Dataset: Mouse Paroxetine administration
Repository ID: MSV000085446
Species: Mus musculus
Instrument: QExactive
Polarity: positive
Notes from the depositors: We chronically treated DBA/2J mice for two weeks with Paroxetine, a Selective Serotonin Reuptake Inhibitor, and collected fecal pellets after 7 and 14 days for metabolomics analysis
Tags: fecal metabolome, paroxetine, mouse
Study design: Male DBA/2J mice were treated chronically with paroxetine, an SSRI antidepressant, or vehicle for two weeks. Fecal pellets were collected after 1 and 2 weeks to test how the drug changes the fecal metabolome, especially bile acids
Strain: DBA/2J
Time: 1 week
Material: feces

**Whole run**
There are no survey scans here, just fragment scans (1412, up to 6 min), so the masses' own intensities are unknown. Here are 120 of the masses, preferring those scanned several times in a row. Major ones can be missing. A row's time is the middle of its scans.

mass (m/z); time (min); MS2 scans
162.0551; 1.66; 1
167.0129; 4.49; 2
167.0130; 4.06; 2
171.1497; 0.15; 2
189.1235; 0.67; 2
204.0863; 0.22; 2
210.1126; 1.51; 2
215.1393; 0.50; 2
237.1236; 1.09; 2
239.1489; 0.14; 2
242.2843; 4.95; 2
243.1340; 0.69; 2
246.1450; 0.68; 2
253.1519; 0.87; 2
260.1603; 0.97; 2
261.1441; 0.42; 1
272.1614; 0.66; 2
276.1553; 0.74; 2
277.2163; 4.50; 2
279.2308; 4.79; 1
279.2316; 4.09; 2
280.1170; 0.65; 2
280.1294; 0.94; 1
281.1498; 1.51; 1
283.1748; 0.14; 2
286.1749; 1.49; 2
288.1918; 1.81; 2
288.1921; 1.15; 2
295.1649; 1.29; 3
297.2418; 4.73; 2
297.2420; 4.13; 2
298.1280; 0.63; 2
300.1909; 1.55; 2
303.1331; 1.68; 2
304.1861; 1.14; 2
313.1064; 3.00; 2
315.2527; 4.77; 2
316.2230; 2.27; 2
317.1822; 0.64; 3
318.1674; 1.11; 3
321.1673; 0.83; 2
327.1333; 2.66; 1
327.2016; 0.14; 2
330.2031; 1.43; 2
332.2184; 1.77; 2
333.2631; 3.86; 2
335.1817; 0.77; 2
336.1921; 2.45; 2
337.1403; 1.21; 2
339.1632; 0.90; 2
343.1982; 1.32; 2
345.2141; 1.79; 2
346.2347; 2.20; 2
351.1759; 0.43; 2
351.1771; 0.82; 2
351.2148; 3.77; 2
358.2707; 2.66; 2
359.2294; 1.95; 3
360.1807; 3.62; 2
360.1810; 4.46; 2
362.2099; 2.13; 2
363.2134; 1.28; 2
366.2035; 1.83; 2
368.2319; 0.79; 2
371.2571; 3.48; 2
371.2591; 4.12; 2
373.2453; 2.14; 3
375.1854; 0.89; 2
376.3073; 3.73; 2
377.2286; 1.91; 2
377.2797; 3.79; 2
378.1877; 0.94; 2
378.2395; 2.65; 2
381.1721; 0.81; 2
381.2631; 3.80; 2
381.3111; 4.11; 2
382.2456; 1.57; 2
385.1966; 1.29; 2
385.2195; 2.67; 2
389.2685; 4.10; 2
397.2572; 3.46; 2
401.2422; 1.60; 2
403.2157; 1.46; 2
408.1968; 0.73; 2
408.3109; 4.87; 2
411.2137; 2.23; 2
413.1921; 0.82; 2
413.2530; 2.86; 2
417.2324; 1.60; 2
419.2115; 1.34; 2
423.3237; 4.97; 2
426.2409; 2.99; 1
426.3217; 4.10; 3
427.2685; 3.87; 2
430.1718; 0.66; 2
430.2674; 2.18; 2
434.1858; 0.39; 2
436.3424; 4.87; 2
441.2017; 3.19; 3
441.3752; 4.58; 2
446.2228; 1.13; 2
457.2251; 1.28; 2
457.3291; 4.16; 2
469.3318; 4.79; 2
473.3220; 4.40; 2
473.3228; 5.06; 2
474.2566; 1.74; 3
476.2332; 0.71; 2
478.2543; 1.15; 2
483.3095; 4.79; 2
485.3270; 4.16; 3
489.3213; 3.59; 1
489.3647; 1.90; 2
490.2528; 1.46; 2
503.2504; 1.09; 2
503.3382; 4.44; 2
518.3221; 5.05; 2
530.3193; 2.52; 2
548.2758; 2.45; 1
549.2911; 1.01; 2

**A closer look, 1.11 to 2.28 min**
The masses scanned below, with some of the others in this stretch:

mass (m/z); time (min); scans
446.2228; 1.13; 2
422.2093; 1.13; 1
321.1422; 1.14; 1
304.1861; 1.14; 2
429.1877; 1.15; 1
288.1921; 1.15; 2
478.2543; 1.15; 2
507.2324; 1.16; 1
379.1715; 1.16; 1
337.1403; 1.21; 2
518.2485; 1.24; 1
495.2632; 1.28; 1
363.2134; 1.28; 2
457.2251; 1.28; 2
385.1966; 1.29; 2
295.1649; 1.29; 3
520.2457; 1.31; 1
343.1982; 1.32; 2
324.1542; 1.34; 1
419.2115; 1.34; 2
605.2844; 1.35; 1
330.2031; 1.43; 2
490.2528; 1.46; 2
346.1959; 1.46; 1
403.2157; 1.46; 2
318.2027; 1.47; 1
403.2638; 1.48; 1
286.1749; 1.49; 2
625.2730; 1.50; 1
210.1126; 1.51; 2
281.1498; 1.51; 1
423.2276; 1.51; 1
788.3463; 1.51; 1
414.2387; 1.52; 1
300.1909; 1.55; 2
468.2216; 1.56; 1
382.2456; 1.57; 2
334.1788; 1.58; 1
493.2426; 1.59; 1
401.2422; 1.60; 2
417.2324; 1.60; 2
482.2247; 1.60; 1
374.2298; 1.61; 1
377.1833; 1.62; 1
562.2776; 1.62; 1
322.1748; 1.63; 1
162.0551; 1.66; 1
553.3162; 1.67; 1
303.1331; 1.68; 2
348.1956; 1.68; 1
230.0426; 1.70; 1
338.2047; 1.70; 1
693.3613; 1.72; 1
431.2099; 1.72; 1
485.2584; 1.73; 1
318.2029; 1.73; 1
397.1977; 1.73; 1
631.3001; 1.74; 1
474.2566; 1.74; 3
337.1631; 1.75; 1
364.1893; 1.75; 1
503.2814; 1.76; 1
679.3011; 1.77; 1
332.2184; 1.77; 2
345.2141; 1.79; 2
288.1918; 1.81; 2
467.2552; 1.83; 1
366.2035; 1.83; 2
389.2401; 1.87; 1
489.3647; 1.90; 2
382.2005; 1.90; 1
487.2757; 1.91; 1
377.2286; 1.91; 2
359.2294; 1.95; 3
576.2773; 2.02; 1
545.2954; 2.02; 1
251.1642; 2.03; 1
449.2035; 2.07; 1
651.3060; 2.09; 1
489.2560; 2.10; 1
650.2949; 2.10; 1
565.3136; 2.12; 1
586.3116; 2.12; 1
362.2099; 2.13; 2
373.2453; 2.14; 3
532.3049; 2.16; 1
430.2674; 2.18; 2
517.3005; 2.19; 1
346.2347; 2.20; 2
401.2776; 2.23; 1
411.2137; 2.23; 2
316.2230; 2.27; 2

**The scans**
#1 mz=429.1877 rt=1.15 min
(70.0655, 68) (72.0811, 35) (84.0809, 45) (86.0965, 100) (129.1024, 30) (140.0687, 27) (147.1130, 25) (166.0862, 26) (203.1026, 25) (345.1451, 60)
Best ion formula, uncertain: C19H29N2O9+.
Peaks:
70.0655 C4H8N+
72.0811 C4H10N+
84.0809 C5H10N+
86.0965 C5H12N+
147.1130 C6H15N2O2+
166.0862 C9H12NO2+
203.1026 C8H15N2O4+
345.1451 C18H21N2O5+

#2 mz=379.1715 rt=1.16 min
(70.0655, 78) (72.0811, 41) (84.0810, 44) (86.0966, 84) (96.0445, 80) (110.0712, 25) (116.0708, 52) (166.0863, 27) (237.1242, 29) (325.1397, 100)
Neutral losses: 3 H2O to 325.1397. Low-mass fragments fit 116.0708 C5H10NO2+, 86.0966 C5H12N+, 84.0810 C5H10N+, 72.0811 C4H10N+, 70.0655 C4H8N+. Ranked ion formulas (unconfirmed): C15H27N2O9+, score 0.34.

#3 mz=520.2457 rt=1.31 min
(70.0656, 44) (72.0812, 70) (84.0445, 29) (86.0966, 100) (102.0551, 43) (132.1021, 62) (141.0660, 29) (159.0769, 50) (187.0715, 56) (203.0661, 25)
Low-mass fragments fit 102.0551 C4H8NO2+, 86.0966 C5H12N+, 84.0445 C4H6NO+, 72.0812 C4H10N+, 70.0656 C4H8N+.

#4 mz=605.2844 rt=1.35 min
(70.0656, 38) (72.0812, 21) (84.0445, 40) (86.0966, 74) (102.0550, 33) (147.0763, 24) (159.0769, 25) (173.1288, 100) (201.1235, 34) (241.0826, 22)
Low-mass fragments fit 147.0763 C5H11N2O3+, 102.0550 C4H8NO2+, 86.0966 C5H12N+, 84.0445 C4H6NO+, 72.0812 C4H10N+, 70.0656 C4H8N+.

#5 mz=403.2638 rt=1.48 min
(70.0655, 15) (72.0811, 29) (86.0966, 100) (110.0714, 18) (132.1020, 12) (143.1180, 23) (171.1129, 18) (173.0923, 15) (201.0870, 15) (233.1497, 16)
Low-mass fragments fit 86.0966 C5H12N+, 72.0811 C4H10N+, 70.0655 C4H8N+.

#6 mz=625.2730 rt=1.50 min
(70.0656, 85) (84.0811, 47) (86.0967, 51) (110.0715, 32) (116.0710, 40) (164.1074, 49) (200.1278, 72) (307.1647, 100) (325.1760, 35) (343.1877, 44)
Low-mass fragments fit 116.0710 C5H10NO2+, 86.0967 C5H12N+, 84.0811 C5H10N+, 70.0656 C4H8N+.

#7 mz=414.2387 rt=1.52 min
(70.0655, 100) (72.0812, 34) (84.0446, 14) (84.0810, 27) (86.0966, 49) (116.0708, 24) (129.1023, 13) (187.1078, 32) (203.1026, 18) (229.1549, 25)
Low-mass fragments fit 116.0708 C5H10NO2+, 86.0966 C5H12N+, 84.0810 C5H10N+, 84.0446 C4H6NO+, 72.0812 C4H10N+, 70.0655 C4H8N+. Ranked ion formulas (unconfirmed): C23H32N3O4+, score 0.33.

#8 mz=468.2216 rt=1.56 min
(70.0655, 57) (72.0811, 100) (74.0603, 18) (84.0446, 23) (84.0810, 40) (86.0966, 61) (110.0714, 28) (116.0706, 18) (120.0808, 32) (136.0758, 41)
Low-mass fragments fit 116.0706 C5H10NO2+, 86.0966 C5H12N+, 84.0810 C5H10N+, 84.0446 C4H6NO+, 74.0603 C3H8NO+, 72.0811 C4H10N+, 70.0655 C4H8N+.

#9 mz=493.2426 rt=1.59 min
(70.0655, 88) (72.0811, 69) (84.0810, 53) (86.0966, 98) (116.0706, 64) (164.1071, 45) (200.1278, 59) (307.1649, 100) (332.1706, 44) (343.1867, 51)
Low-mass fragments fit 116.0706 C5H10NO2+, 86.0966 C5H12N+, 84.0810 C5H10N+, 72.0811 C4H10N+, 70.0655 C4H8N+.

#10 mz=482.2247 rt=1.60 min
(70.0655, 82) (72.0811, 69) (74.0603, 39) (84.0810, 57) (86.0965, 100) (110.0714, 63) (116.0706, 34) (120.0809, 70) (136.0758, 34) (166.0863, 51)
Best ion formula, uncertain: C19H33N5NaO8+. This ion alone may not settle the call.
Peaks:
70.0655 C4H8N+
72.0811 C4H10N+
74.0603 C3H8NO+
84.0810 C5H10N+
86.0965 C5H12N+
110.0714 C5H8N3+
116.0706 C5H10NO2+
136.0758 C8H10NO+
166.0863 C9H12NO2+

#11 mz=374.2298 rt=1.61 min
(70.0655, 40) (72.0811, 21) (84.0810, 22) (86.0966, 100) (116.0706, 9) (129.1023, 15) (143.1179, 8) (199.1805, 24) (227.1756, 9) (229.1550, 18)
[M+H]+ of C17H31N3O6; a weak lead is Ile-Ile-Glu, CCC(C)C(N)C(=O)NC(C(=O)NC(CCC(=O)O)C(=O)O)C(C)CC or something close to it.
Possible structures for C17H31N3O6 [M+H]+ (probability):
Ile-Ile-Glu, CCC(C)C(N)C(=O)NC(C(=O)NC(CCC(=O)O)C(=O)O)C(C)CC: 0.16
Leu-Leu-Glu, CC(C)CC(N)C(=O)NC(CC(C)C)C(=O)NC(CCC(=O)O)C(=O)O: 0.10
Ile-Leu-Glu, CCC(C)C(N)C(=O)NC(CC(C)C)C(=O)NC(CCC(=O)O)C(=O)O: 0.07
Leu-Ile-Glu, CCC(C)C(NC(=O)C(N)CC(C)C)C(=O)NC(CCC(=O)O)C(=O)O: 0.05
not listed: 0.62
Peaks:
70.0655 C4H8N+
72.0811 C4H10N+
84.0810 C5H10N+
86.0966 C5H12N+
116.0706 C5H10NO2+
143.1179 C7H15N2O+
199.1805 C11H23N2O+
227.1756 C12H23N2O2+
229.1550 C11H21N2O3+

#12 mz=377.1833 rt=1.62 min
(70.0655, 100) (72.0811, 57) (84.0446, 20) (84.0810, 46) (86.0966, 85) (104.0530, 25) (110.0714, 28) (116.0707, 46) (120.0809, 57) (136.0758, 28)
Likely formula C15H28N4O5S ([M+H]+, ion C15H29N4O5S+). This scan alone may not settle the call.
Peaks:
70.0655 C4H8N+
72.0811 C4H10N+
84.0446 C4H6NO+
84.0810 C5H10N+
86.0966 C5H12N+
104.0530 C4H10NS+
110.0714 C5H8N3+
116.0707 C5H10NO2+
136.0758 C8H10NO+

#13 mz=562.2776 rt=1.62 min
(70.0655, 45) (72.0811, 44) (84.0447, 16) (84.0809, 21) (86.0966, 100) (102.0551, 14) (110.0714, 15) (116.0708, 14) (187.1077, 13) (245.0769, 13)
Low-mass fragments fit 116.0708 C5H10NO2+, 102.0551 C4H8NO2+, 86.0966 C5H12N+, 84.0809 C5H10N+, 84.0447 C4H6NO+, 72.0811 C4H10N+, 70.0655 C4H8N+.

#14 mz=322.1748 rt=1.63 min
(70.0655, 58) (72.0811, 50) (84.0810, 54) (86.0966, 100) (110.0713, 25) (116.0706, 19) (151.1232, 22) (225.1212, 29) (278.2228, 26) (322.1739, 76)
Likely formula C14H25N3O4 ([M+Na]+, ion C14H25N3NaO4+). This scan alone may not settle the call.
Possible structures for C14H25N3O4 [M+Na]+ (probability):
Leu-Ala-Pro, CC(C)CC(N)C(=O)NC(C)C(=O)N1CCCC1C(=O)O: 0.12
Ile-Ala-Pro, CCC(C)C(N)C(=O)NC(C)C(=O)N1CCCC1C(=O)O: 0.11
not listed: 0.77
Peaks:
70.0655 C4H8N+
72.0811 C4H10N+
84.0810 C5H10N+
86.0966 C5H12N+
110.0713 C5H8N3+
116.0706 C5H10NO2+
151.1232 C9H15N2+
225.1212 C9H18N2NaO3+ (C5H7NO lost)
322.1739 C14H25N3NaO4+ (precursor)

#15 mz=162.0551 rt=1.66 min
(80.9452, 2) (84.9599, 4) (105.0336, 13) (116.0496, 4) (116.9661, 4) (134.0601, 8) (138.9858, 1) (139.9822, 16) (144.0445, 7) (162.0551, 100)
Likely formula C9H7NO2 ([M+H]+, ion C9H8NO2+).
Possible structures for C9H7NO2 [M+H]+ (probability):
2,4-Quinolinediol, Oc1cc(O)c2ccccc2n1: 0.13
2,3-dihydroisoquinoline-1,4-dione, O=C1CNC(=O)c2ccccc21: 0.04
quinoline-2,6-diol, Oc1ccc2nc(O)ccc2c1: 0.03
1,2-dihydroisoquinoline-3,4-dione, O=C1NCc2ccccc2C1=O: 0.03
not listed: 0.77
Peaks:
105.0336 C7H5O+ (C2H3NO lost)
116.0496 C8H6N+ (CH2O2 lost)
134.0601 C8H8NO+ (CO lost)
144.0445 C9H6NO+ (H2O lost)
162.0551 C9H8NO2+ (precursor)

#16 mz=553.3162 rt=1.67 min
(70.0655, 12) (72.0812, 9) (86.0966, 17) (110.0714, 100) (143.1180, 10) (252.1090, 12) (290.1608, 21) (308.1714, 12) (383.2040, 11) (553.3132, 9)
Low-mass fragments fit 86.0966 C5H12N+, 72.0812 C4H10N+, 70.0655 C4H8N+.

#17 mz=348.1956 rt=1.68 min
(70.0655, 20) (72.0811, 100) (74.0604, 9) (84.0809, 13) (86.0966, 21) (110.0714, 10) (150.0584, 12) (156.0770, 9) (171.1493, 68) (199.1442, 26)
[M+H]+ of C15H29N3O4S; a weak lead is Val-Val-Met, CSCCC(NC(=O)C(NC(=O)C(N)C(C)C)C(C)C)C(=O)O or something close to it.
Peaks:
70.0655 C4H8N+
72.0811 C4H10N+
74.0604 C3H8NO+
84.0809 C5H10N+
86.0966 C5H12N+
110.0714 C5H8N3+
150.0584 C5H12NO2S+
156.0770 C6H10N3O2+
171.1493 C9H19N2O+
199.1442 C10H19N2O2+

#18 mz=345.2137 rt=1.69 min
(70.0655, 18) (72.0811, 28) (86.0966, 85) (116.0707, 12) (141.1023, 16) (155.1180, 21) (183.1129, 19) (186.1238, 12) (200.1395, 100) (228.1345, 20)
[M+H]+ of C15H28N4O5; a weak lead is Asn-Ile-Val, CCC(C)C(NC(=O)C(N)CC(N)=O)C(=O)NC(C(=O)O)C(C)C or something close to it.
Possible structures for C15H28N4O5 [M+H]+ (probability):
Asn-Ile-Val, CCC(C)C(NC(=O)C(N)CC(N)=O)C(=O)NC(C(=O)O)C(C)C: 0.29
Asn-Leu-Val, CC(C)CC(NC(=O)C(N)CC(N)=O)C(=O)NC(C(=O)O)C(C)C: 0.07
not listed: 0.64
Peaks:
70.0655 C4H8N+
72.0811 C4H10N+
86.0966 C5H12N+
116.0707 C5H10NO2+
141.1023 C7H13N2O+
155.1180 C8H15N2O+
183.1129 C9H15N2O2+
186.1238 C8H16N3O2+
200.1395 C9H18N3O2+
228.1345 C10H18N3O3+

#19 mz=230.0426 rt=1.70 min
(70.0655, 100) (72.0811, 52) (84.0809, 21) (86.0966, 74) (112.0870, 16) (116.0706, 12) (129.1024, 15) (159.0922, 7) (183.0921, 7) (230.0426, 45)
Low-mass fragments fit 116.0706 C5H10NO2+, 72.0811 C4H10N+, 70.0655 C4H8N+. Ranked ion formulas (unconfirmed): C5H13NO7P+, score 0.28.

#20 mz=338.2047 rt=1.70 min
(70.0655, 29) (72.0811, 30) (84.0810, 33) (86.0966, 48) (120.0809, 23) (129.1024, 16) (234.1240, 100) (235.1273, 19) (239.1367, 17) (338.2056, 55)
Best ion formula, uncertain: C15H29N3NaO4+. This ion alone may not settle the call.
Peaks:
70.0655 C4H8N+
72.0811 C4H10N+
84.0810 C5H10N+
86.0966 C5H12N+
239.1367 C10H20N2NaO3+ (C5H9NO lost)
338.2056 C15H29N3NaO4+ (precursor)

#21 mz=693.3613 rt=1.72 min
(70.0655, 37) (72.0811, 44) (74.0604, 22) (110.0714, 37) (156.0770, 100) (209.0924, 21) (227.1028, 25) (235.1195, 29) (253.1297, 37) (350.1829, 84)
Best ion formula, uncertain: C31H49N8O10+. This scan alone may not settle the call.
Possible structures for C31H48N8O10 [M+H]+ (probability):
CC(=O)NC(C(=O)NC(C(=O)NC(C(=O)N1CCCC1C(=O)N1CCCC1C(=O)NC(Cc1cnc[nH]1)C(=O)O)C(C)C)C(C)O)C(C)O (in silico): 0.12
not listed: 0.88
Peaks:
70.0655 C4H8N+
72.0811 C4H10N+
74.0604 C3H8NO+
110.0714 C5H8N3+
156.0770 C6H10N3O2+
209.0924 C10H13N2O3+
235.1195 C11H15N4O2+

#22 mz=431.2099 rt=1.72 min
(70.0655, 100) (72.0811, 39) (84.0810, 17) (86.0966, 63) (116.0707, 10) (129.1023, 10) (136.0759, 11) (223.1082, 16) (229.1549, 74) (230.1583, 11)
Low-mass fragments fit 116.0707 C5H10NO2+, 86.0966 C5H12N+, 84.0810 C5H10N+, 72.0811 C4H10N+, 70.0655 C4H8N+.

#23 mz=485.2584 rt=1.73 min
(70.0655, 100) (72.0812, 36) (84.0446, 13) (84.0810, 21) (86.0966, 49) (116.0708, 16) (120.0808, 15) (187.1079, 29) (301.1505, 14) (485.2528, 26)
Low-mass fragments fit 116.0708 C5H10NO2+, 86.0966 C5H12N+, 84.0810 C5H10N+, 84.0446 C4H6NO+, 72.0812 C4H10N+, 70.0655 C4H8N+.

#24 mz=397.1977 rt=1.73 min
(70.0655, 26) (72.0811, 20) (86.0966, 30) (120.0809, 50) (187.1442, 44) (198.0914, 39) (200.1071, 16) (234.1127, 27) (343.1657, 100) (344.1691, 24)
Likely formula C19H28N2O7 ([M+H]+, ion C19H29N2O7+). This scan alone may not settle the call.
Peaks:
70.0655 C4H8N+
72.0811 C4H10N+
86.0966 C5H12N+
187.1442 C9H19N2O2+
198.0914 C13H12NO+
200.1071 C13H14NO+
234.1127 C13H16NO3+
343.1657 C19H23N2O4+ (3 H2O lost)

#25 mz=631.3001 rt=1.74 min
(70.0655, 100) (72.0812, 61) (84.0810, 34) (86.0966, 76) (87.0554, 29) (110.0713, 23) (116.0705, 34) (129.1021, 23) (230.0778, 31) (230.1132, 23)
Low-mass fragments fit 116.0705 C5H10NO2+, 87.0554 C3H7N2O+, 86.0966 C5H12N+, 84.0810 C5H10N+, 72.0812 C4H10N+, 70.0655 C4H8N+.

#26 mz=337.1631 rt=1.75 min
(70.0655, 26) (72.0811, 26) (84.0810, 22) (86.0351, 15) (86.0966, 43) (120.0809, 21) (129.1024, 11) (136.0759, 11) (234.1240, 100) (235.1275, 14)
Reads as metal adduct ion.

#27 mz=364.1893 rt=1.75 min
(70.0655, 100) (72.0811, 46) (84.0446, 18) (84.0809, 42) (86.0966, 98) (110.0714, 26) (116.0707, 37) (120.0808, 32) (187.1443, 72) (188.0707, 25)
[M+H]+ of C15H29N3O5S; a weak lead is Ile-Met-Thr, CCC(C)C(N)C(=O)NC(CCSC)C(=O)NC(C(=O)O)C(C)O or something close to it.
Peaks:
70.0655 C4H8N+
72.0811 C4H10N+
84.0446 C4H6NO+
84.0809 C5H10N+
86.0966 C5H12N+
110.0714 C5H8N3+
116.0707 C5H10NO2+
187.1443 C9H19N2O2+
188.0707 C11H10NO2+

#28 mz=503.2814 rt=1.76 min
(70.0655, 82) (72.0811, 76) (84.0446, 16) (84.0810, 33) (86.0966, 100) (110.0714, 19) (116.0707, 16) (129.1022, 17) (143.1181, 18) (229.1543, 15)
Best ion formula, uncertain: C21H39N6O8+. This ion alone may not settle the call.
Peaks:
70.0655 C4H8N+
72.0811 C4H10N+
84.0446 C4H6NO+
84.0810 C5H10N+
86.0966 C5H12N+
110.0714 C5H8N3+
116.0707 C5H10NO2+
143.1181 C7H15N2O+
229.1543 C11H21N2O3+

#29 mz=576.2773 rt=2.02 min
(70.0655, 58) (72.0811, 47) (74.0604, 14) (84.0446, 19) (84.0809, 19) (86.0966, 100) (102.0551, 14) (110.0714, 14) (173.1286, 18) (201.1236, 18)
Low-mass fragments fit 102.0551 C4H8NO2+, 86.0966 C5H12N+, 84.0809 C5H10N+, 84.0446 C4H6NO+, 74.0604 C3H8NO+, 72.0811 C4H10N+, 70.0655 C4H8N+.

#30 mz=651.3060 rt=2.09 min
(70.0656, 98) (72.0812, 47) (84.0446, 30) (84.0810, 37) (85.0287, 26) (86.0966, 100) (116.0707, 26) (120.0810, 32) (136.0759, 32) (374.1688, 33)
Low-mass fragments fit 116.0707 C5H10NO2+, 86.0966 C5H12N+, 85.0287 C4H5O2+, 84.0810 C5H10N+, 84.0446 C4H6NO+, 72.0812 C4H10N+, 70.0656 C4H8N+.

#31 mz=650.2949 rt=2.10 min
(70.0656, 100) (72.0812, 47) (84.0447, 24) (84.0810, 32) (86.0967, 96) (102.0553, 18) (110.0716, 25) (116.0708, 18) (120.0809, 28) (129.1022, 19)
Low-mass fragments fit 116.0708 C5H10NO2+, 102.0553 C4H8NO2+, 86.0967 C5H12N+, 84.0810 C5H10N+, 84.0447 C4H6NO+, 72.0812 C4H10N+, 70.0656 C4H8N+.

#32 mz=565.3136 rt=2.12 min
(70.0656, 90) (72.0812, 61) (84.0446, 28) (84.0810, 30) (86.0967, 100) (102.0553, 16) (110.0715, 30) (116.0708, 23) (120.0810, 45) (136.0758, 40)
Low-mass fragments fit 116.0708 C5H10NO2+, 102.0553 C4H8NO2+, 86.0967 C5H12N+, 84.0810 C5H10N+, 84.0446 C4H6NO+, 72.0812 C4H10N+, 70.0656 C4H8N+.

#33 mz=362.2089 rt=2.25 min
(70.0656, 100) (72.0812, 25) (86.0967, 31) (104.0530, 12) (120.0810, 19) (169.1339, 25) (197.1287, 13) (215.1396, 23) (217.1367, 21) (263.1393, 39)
Likely formula C19H27N3O4 ([M+H]+, ion C19H28N3O4+).
Possible structures for C19H27N3O4 [M+H]+ (probability):
Pro-Phe-Val, CC(C)C(NC(=O)C(Cc1ccccc1)NC(=O)C1CCCN1)C(=O)O: 0.09
Phe-Pro-Val, CC(C)C(NC(=O)C1CCCN1C(=O)C(N)Cc1ccccc1)C(=O)O: 0.03
not listed: 0.88
Peaks:
70.0656 C4H8N+
72.0812 C4H10N+
86.0967 C5H12N+
169.1339 C9H17N2O+
197.1287 C10H17N2O2+
215.1396 C10H19N2O3+
263.1393 C14H19N2O3+ (C5H9NO lost)

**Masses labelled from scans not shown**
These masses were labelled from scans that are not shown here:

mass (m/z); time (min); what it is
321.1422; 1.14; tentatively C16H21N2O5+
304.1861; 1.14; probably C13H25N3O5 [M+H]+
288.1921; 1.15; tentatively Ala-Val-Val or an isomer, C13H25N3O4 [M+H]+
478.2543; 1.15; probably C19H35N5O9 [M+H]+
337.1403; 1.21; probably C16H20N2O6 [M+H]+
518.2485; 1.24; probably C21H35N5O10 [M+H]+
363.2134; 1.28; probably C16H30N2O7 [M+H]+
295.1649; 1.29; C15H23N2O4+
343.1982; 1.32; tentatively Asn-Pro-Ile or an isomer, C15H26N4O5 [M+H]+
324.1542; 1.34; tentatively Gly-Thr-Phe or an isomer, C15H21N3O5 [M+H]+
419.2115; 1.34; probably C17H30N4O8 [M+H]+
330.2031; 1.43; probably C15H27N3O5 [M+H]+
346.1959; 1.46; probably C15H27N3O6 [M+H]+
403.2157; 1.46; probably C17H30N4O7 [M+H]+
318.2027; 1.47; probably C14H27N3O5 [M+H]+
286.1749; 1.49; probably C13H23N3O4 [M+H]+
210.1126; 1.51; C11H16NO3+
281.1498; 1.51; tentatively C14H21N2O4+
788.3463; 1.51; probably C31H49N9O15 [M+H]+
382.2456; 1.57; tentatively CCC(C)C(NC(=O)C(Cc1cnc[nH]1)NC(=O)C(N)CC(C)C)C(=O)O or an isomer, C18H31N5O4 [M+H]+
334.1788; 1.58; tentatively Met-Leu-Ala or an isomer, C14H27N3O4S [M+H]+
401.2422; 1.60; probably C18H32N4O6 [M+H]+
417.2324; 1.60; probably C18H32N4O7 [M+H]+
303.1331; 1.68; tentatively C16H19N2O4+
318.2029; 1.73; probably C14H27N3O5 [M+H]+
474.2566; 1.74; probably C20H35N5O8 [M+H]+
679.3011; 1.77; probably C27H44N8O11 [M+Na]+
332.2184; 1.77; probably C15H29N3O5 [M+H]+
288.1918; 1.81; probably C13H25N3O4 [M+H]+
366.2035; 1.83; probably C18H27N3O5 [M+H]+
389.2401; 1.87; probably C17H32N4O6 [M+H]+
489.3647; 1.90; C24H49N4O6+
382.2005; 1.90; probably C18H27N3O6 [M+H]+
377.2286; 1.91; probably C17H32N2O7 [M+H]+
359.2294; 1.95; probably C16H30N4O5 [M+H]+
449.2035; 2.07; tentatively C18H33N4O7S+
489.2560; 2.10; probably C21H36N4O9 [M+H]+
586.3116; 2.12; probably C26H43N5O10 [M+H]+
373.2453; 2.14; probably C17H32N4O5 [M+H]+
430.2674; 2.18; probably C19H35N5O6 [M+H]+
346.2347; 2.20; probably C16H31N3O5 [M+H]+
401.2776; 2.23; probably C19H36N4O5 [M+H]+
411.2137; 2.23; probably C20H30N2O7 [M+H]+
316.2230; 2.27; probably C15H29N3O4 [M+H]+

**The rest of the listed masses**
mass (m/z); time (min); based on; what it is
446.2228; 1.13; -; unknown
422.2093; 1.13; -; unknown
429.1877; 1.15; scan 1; tentatively C19H29N2O9+
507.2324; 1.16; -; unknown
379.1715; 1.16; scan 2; unknown
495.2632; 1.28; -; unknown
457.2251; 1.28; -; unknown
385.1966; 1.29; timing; probably [M+Na]+ of the molecule that gives 363.2134 (C16H30N2O7)
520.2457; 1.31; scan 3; unknown
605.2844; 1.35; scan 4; unknown
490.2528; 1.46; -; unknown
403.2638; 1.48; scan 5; unknown
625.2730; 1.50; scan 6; unknown
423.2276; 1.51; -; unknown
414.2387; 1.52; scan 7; unknown
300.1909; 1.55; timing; probably [M+H]+ of the molecule that gives 322.1748 (C14H25N3O4)
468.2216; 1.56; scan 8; unknown
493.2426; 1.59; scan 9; unknown
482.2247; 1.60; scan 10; tentatively C19H33N5NaO8+
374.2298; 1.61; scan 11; tentatively Ile-Ile-Glu or an isomer, C17H31N3O6 [M+H]+
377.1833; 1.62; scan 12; probably C15H28N4O5S [M+H]+
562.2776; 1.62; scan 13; unknown
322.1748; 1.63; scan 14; probably C14H25N3O4 [M+Na]+
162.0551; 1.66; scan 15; probably C9H7NO2 [M+H]+
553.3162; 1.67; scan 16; unknown
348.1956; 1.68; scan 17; tentatively Val-Val-Met or an isomer, C15H29N3O4S [M+H]+
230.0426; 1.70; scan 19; unknown
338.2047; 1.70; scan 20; tentatively C15H29N3NaO4+
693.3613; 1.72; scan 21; tentatively C31H49N8O10+
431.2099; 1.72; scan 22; unknown
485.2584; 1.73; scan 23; unknown
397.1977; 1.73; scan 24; probably C19H28N2O7 [M+H]+
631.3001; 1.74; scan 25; unknown
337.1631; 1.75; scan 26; probably a metal adduct ion
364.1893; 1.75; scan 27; tentatively Ile-Met-Thr or an isomer, C15H29N3O5S [M+H]+
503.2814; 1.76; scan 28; tentatively C21H39N6O8+
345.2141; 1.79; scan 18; tentatively Asn-Ile-Val or an isomer, C15H28N4O5 [M+H]+
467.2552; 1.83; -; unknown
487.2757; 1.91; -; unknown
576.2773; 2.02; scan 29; unknown
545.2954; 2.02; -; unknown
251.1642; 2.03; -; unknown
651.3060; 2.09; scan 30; unknown
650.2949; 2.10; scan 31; unknown
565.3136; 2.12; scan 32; unknown
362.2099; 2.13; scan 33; probably C19H27N3O4 [M+H]+
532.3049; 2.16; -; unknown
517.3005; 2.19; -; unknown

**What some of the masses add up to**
- At 1.28 min, 2 masses probably come from one molecule, C16H30N2O7: 363.2134 [M+H]+ and 385.1966 [M+Na]+.
- At 1.63 min, 2 masses probably come from one molecule, C14H25N3O4: 322.1748 [M+Na]+ and 300.1909 [M+H]+.